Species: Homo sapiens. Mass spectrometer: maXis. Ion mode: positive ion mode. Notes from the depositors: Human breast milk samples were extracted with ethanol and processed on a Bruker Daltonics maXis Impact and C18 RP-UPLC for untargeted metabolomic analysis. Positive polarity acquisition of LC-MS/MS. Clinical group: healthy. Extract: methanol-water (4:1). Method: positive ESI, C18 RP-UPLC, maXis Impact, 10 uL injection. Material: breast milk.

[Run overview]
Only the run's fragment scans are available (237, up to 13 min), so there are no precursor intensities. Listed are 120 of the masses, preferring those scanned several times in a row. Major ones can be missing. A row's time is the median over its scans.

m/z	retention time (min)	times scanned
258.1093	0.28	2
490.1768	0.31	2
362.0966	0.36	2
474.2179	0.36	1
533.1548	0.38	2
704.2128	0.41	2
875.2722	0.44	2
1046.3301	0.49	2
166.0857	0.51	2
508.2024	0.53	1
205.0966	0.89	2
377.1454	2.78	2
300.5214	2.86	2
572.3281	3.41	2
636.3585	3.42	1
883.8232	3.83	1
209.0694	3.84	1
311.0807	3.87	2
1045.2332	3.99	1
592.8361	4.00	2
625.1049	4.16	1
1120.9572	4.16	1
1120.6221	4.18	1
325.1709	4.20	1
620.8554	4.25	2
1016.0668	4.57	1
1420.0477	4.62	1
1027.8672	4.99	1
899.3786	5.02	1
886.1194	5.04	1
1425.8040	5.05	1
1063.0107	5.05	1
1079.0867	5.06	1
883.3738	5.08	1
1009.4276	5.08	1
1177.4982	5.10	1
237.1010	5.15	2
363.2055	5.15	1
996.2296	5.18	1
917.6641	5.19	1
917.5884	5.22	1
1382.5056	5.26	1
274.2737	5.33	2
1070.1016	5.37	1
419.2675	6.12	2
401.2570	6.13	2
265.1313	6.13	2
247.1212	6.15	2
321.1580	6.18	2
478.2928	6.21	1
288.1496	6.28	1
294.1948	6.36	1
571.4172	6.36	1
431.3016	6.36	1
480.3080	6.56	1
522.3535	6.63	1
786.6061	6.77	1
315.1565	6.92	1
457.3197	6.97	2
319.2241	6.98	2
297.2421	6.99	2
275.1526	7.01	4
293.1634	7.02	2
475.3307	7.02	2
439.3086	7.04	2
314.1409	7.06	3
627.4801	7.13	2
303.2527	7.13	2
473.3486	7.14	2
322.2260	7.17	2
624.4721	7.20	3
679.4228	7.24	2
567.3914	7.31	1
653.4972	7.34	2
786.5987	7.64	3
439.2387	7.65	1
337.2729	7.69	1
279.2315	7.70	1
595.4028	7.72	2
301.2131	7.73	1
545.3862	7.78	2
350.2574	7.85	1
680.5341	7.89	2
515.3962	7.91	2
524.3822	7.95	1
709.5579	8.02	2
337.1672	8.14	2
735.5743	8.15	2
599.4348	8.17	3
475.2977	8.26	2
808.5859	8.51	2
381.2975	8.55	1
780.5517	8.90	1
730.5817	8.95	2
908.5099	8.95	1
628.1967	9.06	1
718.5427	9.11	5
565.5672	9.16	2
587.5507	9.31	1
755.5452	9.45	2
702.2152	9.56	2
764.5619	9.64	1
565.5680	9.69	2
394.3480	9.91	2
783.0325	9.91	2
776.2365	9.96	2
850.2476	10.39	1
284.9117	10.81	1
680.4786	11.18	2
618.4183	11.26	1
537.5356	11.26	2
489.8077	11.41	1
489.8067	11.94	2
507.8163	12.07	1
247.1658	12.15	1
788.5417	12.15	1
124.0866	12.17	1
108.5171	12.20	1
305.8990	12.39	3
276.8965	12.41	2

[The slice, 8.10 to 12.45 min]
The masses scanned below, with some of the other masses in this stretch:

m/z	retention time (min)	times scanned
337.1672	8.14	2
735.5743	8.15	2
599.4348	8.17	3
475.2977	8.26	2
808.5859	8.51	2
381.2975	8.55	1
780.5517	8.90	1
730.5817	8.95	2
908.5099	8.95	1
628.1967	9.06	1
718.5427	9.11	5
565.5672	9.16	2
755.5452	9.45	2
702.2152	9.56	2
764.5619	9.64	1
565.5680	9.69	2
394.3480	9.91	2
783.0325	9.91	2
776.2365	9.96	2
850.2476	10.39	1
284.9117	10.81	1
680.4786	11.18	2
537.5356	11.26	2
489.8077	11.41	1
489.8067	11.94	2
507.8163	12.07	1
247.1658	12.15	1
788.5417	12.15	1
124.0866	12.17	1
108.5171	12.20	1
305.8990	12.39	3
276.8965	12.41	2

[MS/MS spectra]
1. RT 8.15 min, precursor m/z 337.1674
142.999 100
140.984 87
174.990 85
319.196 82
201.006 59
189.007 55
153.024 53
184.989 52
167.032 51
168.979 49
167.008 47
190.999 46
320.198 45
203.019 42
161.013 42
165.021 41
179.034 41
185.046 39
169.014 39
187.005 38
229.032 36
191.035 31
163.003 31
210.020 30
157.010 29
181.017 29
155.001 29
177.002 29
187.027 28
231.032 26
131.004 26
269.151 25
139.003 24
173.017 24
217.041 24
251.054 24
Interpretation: Likely metal adduct ion. A better scan would help confirm this.

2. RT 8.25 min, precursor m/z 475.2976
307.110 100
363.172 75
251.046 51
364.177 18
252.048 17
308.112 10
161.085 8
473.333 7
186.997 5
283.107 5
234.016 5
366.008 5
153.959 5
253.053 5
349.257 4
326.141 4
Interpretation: C28H44O4P+; most likely C28H43O4P as [M+H]+. No structure assigned.

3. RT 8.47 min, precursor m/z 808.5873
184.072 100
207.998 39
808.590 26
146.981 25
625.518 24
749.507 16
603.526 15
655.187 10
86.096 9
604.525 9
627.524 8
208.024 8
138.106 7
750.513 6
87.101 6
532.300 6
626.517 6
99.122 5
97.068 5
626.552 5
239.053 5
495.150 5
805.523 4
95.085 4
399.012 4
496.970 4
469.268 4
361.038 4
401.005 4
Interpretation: Tentative composition C44H84NNaO8P+. Likely class: Glycerophospholipids.

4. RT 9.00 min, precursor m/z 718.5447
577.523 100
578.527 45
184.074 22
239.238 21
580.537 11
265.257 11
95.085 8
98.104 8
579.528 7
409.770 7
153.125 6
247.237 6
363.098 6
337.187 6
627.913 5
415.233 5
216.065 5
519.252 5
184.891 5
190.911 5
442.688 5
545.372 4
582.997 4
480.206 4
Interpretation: Precursor loses C2H8NO4P to 577.523. By mass alone: 95.085 C7H11+. No formula scored well. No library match.

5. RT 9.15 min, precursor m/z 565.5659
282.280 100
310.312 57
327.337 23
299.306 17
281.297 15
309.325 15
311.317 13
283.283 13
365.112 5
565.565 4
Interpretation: Likely N-[2-(hexadecanoylamino)ethyl]octadecanamide, CCCCCCCCCCCCCCCCCC(=O)NCCNC(=O)CCCCCCCCCCCCCCC or a close isomer (C36H72N2O2, [M+H]+). Likely class: Fatty Acyls.

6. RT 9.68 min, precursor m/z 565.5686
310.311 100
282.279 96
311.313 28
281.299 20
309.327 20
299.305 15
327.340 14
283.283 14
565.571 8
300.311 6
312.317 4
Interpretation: [M+H]+ of C36H72N2O2; a weak lead is N-[2-(hexadecanoylamino)ethyl]octadecanamide, CCCCCCCCCCCCCCCCCC(=O)NCCNC(=O)CCCCCCCCCCCCCCC or something close to it. A better scan would help confirm this.

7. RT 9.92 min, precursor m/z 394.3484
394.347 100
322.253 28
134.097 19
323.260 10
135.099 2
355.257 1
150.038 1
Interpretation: Tentatively DODPA, CC(C)(C)CC(C)(C)c1ccc(Nc2ccc(C(C)(C)CC(C)(C)C)cc2)cc1 (C28H43N, [M+H]+).
Ranked candidates for C28H43N [M+H]+: DODPA, CC(C)(C)CC(C)(C)c1ccc(Nc2ccc(C(C)(C)CC(C)(C)C)cc2)cc1 68% | CCCCCC(C)(C)c1ccc(Nc2ccc(C(C)(C)CCCCC)cc2)cc1 12% | CCC(C)(C)C(C)(C)c1ccc(Nc2ccc(C(C)(C)C(C)(C)CC)cc2)cc1 4% | not listed 16%

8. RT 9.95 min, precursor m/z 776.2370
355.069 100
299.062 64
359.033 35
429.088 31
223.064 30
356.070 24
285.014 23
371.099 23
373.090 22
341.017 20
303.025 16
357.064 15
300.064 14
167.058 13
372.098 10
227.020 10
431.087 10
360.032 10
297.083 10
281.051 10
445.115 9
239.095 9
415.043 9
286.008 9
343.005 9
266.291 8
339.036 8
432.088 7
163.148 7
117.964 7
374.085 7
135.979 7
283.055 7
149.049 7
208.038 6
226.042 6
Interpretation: Likely siloxane background ion. A better scan would help confirm this.

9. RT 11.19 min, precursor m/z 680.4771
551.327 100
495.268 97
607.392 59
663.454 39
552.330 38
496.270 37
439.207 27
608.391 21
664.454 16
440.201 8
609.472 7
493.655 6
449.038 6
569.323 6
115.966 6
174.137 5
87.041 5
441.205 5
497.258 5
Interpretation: Likely Tris(2,4-di-tert-butylphenyl)phosphate, CC(C)(C)c1ccc(OP(=O)(Oc2ccc(C(C)(C)C)cc2C(C)(C)C)Oc2ccc(C(C)(C)C)cc2C(C)(C)C)c(C(C)(C)C)c1 (C42H63O4P, [M+NH4]+). Likely class: Organic phosphoric acids and derivatives.
Ranked candidates for C42H63O4P [M+NH4]+: Tris(2,4-di-tert-butylphenyl)phosphate, CC(C)(C)c1ccc(OP(=O)(Oc2ccc(C(C)(C)C)cc2C(C)(C)C)Oc2ccc(C(C)(C)C)cc2C(C)(C)C)c(C(C)(C)C)c1 79% | not listed 21%

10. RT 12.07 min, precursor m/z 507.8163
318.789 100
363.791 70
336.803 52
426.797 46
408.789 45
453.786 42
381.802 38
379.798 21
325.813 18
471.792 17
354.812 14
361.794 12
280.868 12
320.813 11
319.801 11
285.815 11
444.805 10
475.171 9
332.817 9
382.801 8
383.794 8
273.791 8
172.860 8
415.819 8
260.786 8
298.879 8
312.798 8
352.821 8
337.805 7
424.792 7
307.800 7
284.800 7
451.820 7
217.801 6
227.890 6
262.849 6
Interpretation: Likely inorganic or metal-containing ion.

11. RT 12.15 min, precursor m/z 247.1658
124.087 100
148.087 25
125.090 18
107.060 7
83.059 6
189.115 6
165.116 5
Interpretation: Ion formula C12H19N6+; adduct and structure open. A better scan would help confirm this.

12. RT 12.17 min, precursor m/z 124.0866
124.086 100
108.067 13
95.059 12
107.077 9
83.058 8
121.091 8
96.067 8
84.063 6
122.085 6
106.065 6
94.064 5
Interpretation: Tentative composition C6H10N3+.

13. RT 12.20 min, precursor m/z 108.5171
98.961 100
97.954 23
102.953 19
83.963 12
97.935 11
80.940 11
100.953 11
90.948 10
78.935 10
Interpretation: Likely inorganic or metal-containing ion.

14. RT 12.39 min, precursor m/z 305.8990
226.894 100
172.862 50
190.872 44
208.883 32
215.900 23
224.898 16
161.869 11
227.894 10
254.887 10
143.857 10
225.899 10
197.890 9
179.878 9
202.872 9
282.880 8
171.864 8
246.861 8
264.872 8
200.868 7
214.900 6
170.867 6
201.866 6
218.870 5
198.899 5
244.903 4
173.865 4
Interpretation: Likely inorganic or metal-containing ion.

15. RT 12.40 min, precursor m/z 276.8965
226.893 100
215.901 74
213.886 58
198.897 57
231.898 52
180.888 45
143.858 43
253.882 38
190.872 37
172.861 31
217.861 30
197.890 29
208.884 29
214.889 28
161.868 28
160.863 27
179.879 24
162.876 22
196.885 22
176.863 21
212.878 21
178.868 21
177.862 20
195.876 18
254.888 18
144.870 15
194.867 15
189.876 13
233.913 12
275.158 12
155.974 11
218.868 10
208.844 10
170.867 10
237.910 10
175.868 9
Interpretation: Likely inorganic or metal-containing ion.

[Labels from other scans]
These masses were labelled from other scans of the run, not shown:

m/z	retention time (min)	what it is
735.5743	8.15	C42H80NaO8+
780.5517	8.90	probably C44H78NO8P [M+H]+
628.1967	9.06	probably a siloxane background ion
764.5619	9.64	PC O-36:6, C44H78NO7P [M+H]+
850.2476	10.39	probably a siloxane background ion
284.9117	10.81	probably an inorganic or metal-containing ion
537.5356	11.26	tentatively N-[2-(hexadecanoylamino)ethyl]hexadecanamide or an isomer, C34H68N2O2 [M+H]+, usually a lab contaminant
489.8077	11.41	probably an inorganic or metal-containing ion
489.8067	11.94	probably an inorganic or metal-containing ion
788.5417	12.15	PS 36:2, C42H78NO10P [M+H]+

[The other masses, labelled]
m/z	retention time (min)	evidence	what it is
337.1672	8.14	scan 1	probably a metal adduct ion
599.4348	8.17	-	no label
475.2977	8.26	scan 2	probably C28H43O4P [M+H]+
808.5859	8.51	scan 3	tentatively C44H84NNaO8P+
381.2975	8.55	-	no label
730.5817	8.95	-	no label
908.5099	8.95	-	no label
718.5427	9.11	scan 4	no label
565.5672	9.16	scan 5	likely N-[2-(hexadecanoylamino)ethyl]octadecanamide or an isomer, C36H72N2O2 [M+H]+, usually a lab contaminant
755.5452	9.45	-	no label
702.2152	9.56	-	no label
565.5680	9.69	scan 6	tentatively N-[2-(hexadecanoylamino)ethyl]octadecanamide or an isomer, C36H72N2O2 [M+H]+, usually a lab contaminant
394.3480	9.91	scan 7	tentatively DODPA, C28H43N [M+H]+, usually a lab contaminant
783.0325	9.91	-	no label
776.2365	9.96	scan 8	probably a siloxane background ion
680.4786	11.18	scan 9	likely Tris(2,4-di-tert-butylphenyl)phosphate, C42H63O4P [M+NH4]+, usually a lab contaminant
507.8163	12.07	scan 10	probably an inorganic or metal-containing ion
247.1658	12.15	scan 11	probably C12H19N6+
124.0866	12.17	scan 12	tentatively C6H10N3+
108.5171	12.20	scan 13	probably an inorganic or metal-containing ion
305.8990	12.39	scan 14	probably an inorganic or metal-containing ion
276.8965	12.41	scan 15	probably an inorganic or metal-containing ion